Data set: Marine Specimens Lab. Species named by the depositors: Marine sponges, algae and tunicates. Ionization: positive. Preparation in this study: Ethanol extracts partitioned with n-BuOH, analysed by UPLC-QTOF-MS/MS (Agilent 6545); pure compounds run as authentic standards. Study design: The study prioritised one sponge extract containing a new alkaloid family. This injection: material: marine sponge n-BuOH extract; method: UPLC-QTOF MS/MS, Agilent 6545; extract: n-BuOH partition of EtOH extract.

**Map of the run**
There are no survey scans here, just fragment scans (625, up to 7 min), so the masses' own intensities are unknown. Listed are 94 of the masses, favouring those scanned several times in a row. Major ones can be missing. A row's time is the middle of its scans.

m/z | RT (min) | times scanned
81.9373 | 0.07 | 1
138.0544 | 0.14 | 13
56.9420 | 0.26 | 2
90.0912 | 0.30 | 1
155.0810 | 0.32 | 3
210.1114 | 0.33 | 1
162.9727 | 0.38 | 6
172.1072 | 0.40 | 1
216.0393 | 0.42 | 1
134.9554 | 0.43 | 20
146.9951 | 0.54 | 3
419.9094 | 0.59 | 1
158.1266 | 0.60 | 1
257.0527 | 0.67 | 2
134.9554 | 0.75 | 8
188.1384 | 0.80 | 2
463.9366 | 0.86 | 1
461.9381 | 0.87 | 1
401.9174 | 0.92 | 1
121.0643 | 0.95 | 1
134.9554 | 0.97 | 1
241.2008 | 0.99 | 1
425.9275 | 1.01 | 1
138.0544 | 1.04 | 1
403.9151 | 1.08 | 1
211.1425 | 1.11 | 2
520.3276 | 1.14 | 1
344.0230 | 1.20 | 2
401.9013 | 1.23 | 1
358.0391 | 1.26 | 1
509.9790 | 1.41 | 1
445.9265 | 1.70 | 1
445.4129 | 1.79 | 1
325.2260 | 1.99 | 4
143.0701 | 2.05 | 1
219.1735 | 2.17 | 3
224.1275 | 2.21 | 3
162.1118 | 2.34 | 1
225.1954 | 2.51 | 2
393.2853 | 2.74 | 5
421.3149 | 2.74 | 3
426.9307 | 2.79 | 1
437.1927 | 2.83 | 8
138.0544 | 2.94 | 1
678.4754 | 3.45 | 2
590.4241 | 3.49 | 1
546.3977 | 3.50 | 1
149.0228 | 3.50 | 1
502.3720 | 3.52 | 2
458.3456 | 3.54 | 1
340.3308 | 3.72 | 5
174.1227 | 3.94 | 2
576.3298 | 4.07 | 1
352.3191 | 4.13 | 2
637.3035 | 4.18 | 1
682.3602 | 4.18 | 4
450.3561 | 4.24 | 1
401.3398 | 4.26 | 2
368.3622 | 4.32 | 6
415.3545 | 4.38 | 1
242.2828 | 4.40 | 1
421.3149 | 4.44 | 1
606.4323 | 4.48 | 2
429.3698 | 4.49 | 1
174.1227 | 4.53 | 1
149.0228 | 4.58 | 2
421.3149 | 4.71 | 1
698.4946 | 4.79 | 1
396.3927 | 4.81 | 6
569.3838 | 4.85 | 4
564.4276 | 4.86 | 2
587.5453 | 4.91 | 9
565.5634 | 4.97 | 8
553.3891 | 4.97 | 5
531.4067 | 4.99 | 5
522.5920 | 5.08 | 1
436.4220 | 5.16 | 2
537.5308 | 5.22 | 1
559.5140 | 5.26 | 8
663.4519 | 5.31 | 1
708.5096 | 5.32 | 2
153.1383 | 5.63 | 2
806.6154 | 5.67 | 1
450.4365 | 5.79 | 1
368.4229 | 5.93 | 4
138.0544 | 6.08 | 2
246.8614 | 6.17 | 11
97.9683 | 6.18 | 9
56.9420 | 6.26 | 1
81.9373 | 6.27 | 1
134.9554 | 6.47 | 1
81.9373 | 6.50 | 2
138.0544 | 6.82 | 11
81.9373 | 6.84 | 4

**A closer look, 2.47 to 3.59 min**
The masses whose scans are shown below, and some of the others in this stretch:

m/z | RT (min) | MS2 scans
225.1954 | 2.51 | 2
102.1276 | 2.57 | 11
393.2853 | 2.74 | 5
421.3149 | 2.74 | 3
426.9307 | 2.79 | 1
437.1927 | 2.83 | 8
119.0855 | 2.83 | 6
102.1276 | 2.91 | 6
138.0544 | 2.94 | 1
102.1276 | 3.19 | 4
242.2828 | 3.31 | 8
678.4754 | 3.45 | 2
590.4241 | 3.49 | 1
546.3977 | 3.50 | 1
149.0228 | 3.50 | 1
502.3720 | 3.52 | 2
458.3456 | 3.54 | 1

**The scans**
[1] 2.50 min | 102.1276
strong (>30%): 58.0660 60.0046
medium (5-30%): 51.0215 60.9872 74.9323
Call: Likely formula C6H15N ([M+H]+, ion C6H16N+). Estimated probability 0.95. Likely class: Organonitrogen compounds.
Fragment ions:
- 58.0660 C3H8N+

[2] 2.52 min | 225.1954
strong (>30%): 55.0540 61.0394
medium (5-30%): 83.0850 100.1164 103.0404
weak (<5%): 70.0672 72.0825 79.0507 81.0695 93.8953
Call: [M+H]+ of C13H24N2O, probably Dicyclohexylurea, O=C(NC1CCCCC1)NC1CCCCC1. Estimated probability 0.86. Likely class: Organic carbonic acids and derivatives.
Candidates for C13H24N2O [M+H]+, with the chance of each:
- Dicyclohexylurea, O=C(NC1CCCCC1)NC1CCCCC1 (86%)
- not listed (14%)
Fragment ions:
- 55.0540 C4H7+
- 83.0850 C6H11+ (*C1CCCCC1)

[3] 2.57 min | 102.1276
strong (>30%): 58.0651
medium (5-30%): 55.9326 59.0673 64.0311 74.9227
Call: Likely formula C6H15N ([M+H]+, ion C6H16N+). Estimated probability 0.97. Likely class: Organonitrogen compounds.
Candidates for C6H15N [M+H]+, with the chance of each:
- Triethylamine, CCN(CC)CC (37%)
- 1,3-Dimethylbutylamine, CC(C)CC(C)N (10%)
- Dipropylamine, CCCNCCC (9%)
- N,N-dimethylbutylamine, CCCCN(C)C (8%)
- hexylamine, CCCCCCN (8%)
- not listed (28%)
Fragment ions:
- 58.0651 C3H8N+

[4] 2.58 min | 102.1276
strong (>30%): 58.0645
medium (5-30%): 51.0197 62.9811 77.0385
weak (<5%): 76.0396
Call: Likely formula C6H15N ([M+H]+, ion C6H16N+). Estimated probability 0.97. Likely class: Organonitrogen compounds.
Candidates for C6H15N [M+H]+, with the chance of each:
- Triethylamine, CCN(CC)CC (38%)
- Dipropylamine, CCCNCCC (10%)
- 1,3-Dimethylbutylamine, CC(C)CC(C)N (10%)
- N,N-dimethylbutylamine, CCCCN(C)C (7%)
- not listed (35%)
Fragment ions:
- 58.0645 C3H8N+

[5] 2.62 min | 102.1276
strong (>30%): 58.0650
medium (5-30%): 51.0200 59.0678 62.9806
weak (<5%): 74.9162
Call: Likely formula C6H15N ([M+H]+, ion C6H16N+). Estimated probability 0.97.
Candidates for C6H15N [M+H]+, with the chance of each:
- Triethylamine, CCN(CC)CC (38%)
- Dipropylamine, CCCNCCC (10%)
- 1,3-Dimethylbutylamine, CC(C)CC(C)N (8%)
- N,N-dimethylbutylamine, CCCCN(C)C (8%)
- not listed (36%)
Fragment ions:
- 58.0650 C3H8N+

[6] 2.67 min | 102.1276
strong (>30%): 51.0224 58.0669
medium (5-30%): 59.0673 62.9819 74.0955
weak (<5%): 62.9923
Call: Composition C6H16N+; not identified further. This scan alone may not settle the call. Some main peaks are unassigned, so the spectrum may be mixed.

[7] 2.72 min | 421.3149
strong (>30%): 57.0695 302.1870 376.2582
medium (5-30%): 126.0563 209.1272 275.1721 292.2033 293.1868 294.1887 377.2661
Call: Best ion formula, uncertain: C23H41N4O3+. Estimated probability 0.67.
Fragment ions:
- 57.0695 C4H9+
- 209.1272 C11H17N2O2+
- 293.1868 C16H25N2O3+
- 376.2582 C21H34N3O3+

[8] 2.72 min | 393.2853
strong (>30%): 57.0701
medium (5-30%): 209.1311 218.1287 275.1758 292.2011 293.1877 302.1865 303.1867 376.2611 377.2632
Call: [M+NH4]+ of C21H33N3O3; best candidate, uncertain: CC(C)(C)C(=O)Nc1cc(NC(=O)C(C)(C)C)cc(NC(=O)C(C)(C)C)c1. Estimated probability 0.70.
Candidates for C21H33N3O3 [M+NH4]+, with the chance of each:
- CC(C)(C)C(=O)Nc1cc(NC(=O)C(C)(C)C)cc(NC(=O)C(C)(C)C)c1 (70%)
- CC(C)(C)C(=O)Nc1cccc(NC(=O)C(C)(C)C)c1NC(=O)C(C)(C)C (4%)
- not listed (26%)
Fragment ions:
- 57.0701 C4H9+
- 209.1311 C16H17+
- 218.1287 C12H16N3O+
- 275.1758 C16H23N2O2+
- 292.2011 C16H26N3O2+
- 376.2611 C21H34N3O3+

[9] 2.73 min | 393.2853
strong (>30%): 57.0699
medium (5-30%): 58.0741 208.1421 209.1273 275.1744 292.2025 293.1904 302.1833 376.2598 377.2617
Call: [M+NH4]+ of C21H33N3O3, probably CC(C)(C)C(=O)Nc1cc(NC(=O)C(C)(C)C)cc(NC(=O)C(C)(C)C)c1. Estimated probability 0.71.
Candidates for C21H33N3O3 [M+NH4]+, with the chance of each:
- CC(C)(C)C(=O)Nc1cc(NC(=O)C(C)(C)C)cc(NC(=O)C(C)(C)C)c1 (71%)
- CC(C)(C)C(=O)Nc1cccc(NC(=O)C(C)(C)C)c1NC(=O)C(C)(C)C (4%)
- not listed (25%)
Fragment ions:
- 57.0699 C4H9+ (*C(C)(C)C)
- 209.1273 C11H17N2O2+
- 275.1744 C16H23N2O2+ (*c1cc(NC(=O)C(C)(C)C)cc(NC(=O)C(C)(C)C)c1)
- 292.2025 C16H26N3O2+ (*Nc1cc(NC(=O)C(C)(C)C)cc(NC(=O)C(C)(C)C)c1)
- 376.2598 C21H34N3O3+

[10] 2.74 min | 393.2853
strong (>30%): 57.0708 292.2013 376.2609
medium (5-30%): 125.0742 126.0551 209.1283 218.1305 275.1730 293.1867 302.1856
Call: [M+NH4]+ of C21H33N3O3, probably CC(C)(C)C(=O)Nc1cc(NC(=O)C(C)(C)C)cc(NC(=O)C(C)(C)C)c1. Estimated probability 0.71.
Candidates for C21H33N3O3 [M+NH4]+, with the chance of each:
- CC(C)(C)C(=O)Nc1cc(NC(=O)C(C)(C)C)cc(NC(=O)C(C)(C)C)c1 (71%)
- CC(C)(C)C(=O)Nc1cccc(NC(=O)C(C)(C)C)c1NC(=O)C(C)(C)C (4%)
- not listed (25%)
Fragment ions:
- 57.0708 C4H9+ (*C(C)(C)C)
- 126.0551 C6H8NO2+
- 209.1283 C11H17N2O2+
- 275.1730 C16H23N2O2+ (*c1cc(NC(=O)C(C)(C)C)cc(NC(=O)C(C)(C)C)c1)
- 292.2013 C16H26N3O2+ (*Nc1cc(NC(=O)C(C)(C)C)cc(NC(=O)C(C)(C)C)c1)
- 293.1867 C16H25N2O3+
- 376.2609 C21H34N3O3+

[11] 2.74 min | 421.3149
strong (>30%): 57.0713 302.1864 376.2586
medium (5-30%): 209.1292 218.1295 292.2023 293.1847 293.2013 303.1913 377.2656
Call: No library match. Formula candidates: C23H41N4O3+ 0.14. Losses from the precursor: C2H7N to 376.2586. Small ions: 57.0713 C4H9+.

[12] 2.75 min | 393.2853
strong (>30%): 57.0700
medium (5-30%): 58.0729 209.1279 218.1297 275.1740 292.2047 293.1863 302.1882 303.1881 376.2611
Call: [M+NH4]+ of C21H33N3O3; best candidate, uncertain: CC(C)(C)C(=O)Nc1cc(NC(=O)C(C)(C)C)cc(NC(=O)C(C)(C)C)c1. Estimated probability 0.70.
Candidates for C21H33N3O3 [M+NH4]+, with the chance of each:
- CC(C)(C)C(=O)Nc1cc(NC(=O)C(C)(C)C)cc(NC(=O)C(C)(C)C)c1 (70%)
- CC(C)(C)C(=O)Nc1cccc(NC(=O)C(C)(C)C)c1NC(=O)C(C)(C)C (4%)
- not listed (26%)
Fragment ions:
- 57.0700 C4H9+
- 209.1279 C11H17N2O2+
- 275.1740 C16H23N2O2+
- 293.1863 C16H25N2O3+
- 376.2611 C21H34N3O3+

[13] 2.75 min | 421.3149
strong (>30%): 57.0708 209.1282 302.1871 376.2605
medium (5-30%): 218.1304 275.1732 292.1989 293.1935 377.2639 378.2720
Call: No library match. Formula candidates: C23H41N4O3+ 0.10. Losses from the precursor: C2H7N to 376.2605. Small ions: 57.0708 C4H9+.

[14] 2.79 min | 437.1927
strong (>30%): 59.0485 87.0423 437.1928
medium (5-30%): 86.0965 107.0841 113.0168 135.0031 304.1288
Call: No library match. No formula scored well. Small ions: 86.0965 C5H12N+, 59.0485 C3H7O+.

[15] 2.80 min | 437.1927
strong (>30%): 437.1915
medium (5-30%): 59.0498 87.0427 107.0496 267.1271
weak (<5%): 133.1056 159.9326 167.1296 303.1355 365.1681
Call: [M+Na]+ of C24H30O6; best candidate, uncertain: Eplerenone, COC(=O)C1CC2=CC(=O)CCC2(C)C23OC2CC2(C)C(CCC24CCC(=O)O4)C13. This scan alone may not settle the call. Estimated probability 0.53.
Candidates for C24H30O6 [M+Na]+, with the chance of each:
- Eplerenone, COC(=O)C1CC2=CC(=O)CCC2(C)C23OC2CC2(C)C(CCC24CCC(=O)O4)C13 (53%)
- not listed (47%)
Fragment ions:
- 59.0498 C3H7O+
- 87.0427 C4H7O2+
- 107.0496 C7H7O+
- 437.1915 precursor

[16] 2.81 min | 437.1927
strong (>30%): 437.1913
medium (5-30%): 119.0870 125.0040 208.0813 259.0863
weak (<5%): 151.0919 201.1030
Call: Best ion formula, uncertain: C24H30NaO6+. This scan alone may not settle the call.

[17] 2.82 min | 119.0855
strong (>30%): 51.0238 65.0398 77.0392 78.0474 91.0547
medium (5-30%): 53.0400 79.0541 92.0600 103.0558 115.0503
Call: Composition C9H11+; not identified further. Estimated probability 0.99.
Fragment ions:
- 51.0238 C4H3+
- 53.0400 C4H5+
- 65.0398 C5H5+
- 77.0392 C6H5+
- 79.0541 C6H7+
- 91.0547 C7H7+

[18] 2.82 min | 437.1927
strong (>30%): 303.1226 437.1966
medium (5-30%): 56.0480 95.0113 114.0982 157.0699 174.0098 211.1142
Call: [M+Na]+ of C24H30O6; best candidate, uncertain: Eplerenone, COC(=O)C1CC2=CC(=O)CCC2(C)C23OC2CC2(C)C(CCC24CCC(=O)O4)C13. This scan alone may not settle the call. Estimated probability 0.53.
Candidates for C24H30O6 [M+Na]+, with the chance of each:
- Eplerenone, COC(=O)C1CC2=CC(=O)CCC2(C)C23OC2CC2(C)C(CCC24CCC(=O)O4)C13 (53%)
- not listed (47%)

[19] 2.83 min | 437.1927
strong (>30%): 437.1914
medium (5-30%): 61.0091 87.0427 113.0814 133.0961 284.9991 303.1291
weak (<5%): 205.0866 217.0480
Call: Best ion formula, uncertain: C24H30NaO6+. This scan alone may not settle the call.

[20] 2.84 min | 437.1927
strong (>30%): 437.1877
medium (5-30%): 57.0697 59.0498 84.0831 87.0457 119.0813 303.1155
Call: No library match. No formula scored well. Small ions: 59.0498 C3H7O+, 57.0697 C4H9+.

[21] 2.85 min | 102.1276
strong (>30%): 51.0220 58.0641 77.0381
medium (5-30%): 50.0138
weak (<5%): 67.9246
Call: Likely formula C6H15N ([M+H]+, ion C6H16N+).

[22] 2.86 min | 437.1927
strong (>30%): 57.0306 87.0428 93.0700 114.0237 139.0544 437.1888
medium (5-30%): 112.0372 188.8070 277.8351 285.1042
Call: Best ion formula, uncertain: C24H30NaO6+. This scan alone may not settle the call.

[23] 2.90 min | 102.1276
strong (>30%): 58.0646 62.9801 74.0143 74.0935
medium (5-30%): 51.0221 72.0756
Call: Composition C6H16N+; not identified further. This scan alone may not settle the call.

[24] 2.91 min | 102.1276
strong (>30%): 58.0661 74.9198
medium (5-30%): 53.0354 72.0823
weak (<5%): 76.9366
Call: Likely formula C6H15N ([M+H]+, ion C6H16N+). Estimated probability 0.97.
Candidates for C6H15N [M+H]+, with the chance of each:
- Triethylamine, CCN(CC)CC (41%)
- hexylamine, CCCCCCN (11%)
- N,N-dimethylbutylamine, CCCCN(C)C (10%)
- not listed (38%)
Fragment ions:
- 58.0661 C3H8N+

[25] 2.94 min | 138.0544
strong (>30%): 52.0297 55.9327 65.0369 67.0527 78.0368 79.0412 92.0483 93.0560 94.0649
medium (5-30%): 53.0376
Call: Composition C7H8NO2+; not identified further. Estimated probability 1.00. Likely class: Pyridines and derivatives.
Fragment ions:
- 53.0376 C4H5+
- 67.0527 C5H7+
- 92.0483 C6H6N+
- 94.0649 C6H8N+

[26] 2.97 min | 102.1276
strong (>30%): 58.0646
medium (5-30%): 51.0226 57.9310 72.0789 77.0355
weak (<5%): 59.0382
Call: [M+H]+ of C6H15N; best candidate, uncertain: Triethylamine, CCN(CC)CC. Estimated probability 0.58.
Candidates for C6H15N [M+H]+, with the chance of each:
- Triethylamine, CCN(CC)CC (58%)
- not listed (42%)
Fragment ions:
- 58.0646 C3H8N+

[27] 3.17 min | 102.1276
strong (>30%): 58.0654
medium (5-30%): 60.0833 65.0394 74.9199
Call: Likely formula C6H15N ([M+H]+, ion C6H16N+). Estimated probability 0.95.
Candidates for C6H15N [M+H]+, with the chance of each:
- 4-methylpentan-1-amine, CC(C)CCCN (28%)
- 1,3-Dimethylbutylamine, CC(C)CC(C)N (11%)
- Diisopropylamine, CC(C)NC(C)C (8%)
- not listed (53%)
Fragment ions:
- 58.0654 C3H8N+

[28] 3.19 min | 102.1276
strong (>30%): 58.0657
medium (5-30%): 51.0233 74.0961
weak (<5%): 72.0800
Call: [M+H]+ of C6H15N, probably Triethylamine, CCN(CC)CC. Estimated probability 0.76.
Candidates for C6H15N [M+H]+, with the chance of each:
- Triethylamine, CCN(CC)CC (76%)
- not listed (24%)
Fragment ions:
- 58.0657 C3H8N+
- 72.0800 C4H10N+
- 74.0961 C4H12N+

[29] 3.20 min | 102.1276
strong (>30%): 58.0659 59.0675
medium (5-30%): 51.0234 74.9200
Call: [M+H]+ of C6H15N, probably Triethylamine, CCN(CC)CC. Estimated probability 0.74.
Candidates for C6H15N [M+H]+, with the chance of each:
- Triethylamine, CCN(CC)CC (74%)
- not listed (26%)
Fragment ions:
- 58.0659 C3H8N+

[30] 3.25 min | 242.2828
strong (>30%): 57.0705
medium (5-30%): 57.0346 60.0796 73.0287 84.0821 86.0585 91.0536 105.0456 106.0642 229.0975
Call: Composition C16H36N+; not identified further. Estimated probability 1.00.
Fragment ions:
- 57.0705 C4H9+
- 60.0796 C3H10N+

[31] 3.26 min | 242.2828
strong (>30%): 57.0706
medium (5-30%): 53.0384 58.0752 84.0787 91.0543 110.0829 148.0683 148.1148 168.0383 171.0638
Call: Composition C16H36N+; not identified further.

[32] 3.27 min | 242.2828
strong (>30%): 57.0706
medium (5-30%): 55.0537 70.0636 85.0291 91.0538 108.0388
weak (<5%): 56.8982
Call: Composition C16H36N+; not identified further. Estimated probability 1.00.
Fragment ions:
- 55.0537 C4H7+
- 57.0706 C4H9+

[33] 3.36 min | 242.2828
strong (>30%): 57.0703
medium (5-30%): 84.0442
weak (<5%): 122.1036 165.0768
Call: Composition C16H36N+; not identified further. Estimated probability 1.00. Likely class: Organonitrogen compounds.
Fragment ions:
- 57.0703 C4H9+

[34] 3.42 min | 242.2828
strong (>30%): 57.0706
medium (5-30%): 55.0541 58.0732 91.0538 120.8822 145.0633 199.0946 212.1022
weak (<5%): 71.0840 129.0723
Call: Composition C16H36N+; not identified further. This scan alone may not settle the call. Estimated probability 0.98.
Fragment ions:
- 55.0541 C4H7+
- 57.0706 C4H9+
- 71.0840 C5H11+

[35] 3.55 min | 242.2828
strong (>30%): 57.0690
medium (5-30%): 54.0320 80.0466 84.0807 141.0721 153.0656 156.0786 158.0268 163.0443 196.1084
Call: Composition C16H36N+; not identified further.

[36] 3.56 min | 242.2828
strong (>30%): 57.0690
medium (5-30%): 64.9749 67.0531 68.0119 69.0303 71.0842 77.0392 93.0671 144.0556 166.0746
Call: Composition C16H36N+; not identified further. Estimated probability 0.98. Likely class: Organonitrogen compounds. This scan alone may not settle the call.
Fragment ions:
- 57.0690 C4H9+
- 71.0842 C5H11+

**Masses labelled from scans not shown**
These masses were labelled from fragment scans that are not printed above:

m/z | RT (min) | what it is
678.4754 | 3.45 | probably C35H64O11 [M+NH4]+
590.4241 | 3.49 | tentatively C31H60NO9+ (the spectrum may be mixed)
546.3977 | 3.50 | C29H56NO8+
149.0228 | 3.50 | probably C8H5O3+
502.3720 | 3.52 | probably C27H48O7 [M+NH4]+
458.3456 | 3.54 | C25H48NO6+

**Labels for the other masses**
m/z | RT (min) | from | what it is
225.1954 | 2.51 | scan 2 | likely Dicyclohexylurea, C13H24N2O [M+H]+, usually a lab contaminant
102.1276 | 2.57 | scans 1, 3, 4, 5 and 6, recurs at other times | probably C6H15N [M+H]+ (perhaps background, or a peak's tail)
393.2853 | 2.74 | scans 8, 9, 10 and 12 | likely CC(C)(C)C(=O)Nc1cc(NC(=O)C(C)(C)C)cc(NC(=O)C(C)(C)C)c1, C21H33N3O3 [M+NH4]+, usually a lab contaminant
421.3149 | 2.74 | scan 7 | tentatively C23H41N4O3+
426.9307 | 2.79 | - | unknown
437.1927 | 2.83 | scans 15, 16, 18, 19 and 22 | tentatively Eplerenone, C24H30O6 [M+Na]+
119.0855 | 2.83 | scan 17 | C9H11+
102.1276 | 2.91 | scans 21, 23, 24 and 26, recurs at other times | tentatively Triethylamine, C6H15N [M+H]+, usually a lab contaminant (perhaps background, or a peak's tail)
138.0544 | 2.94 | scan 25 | C7H8NO2+
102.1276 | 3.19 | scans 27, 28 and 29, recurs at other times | likely Triethylamine, C6H15N [M+H]+, usually a lab contaminant (perhaps background, or a peak's tail)
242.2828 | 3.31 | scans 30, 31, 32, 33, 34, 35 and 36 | C16H36N+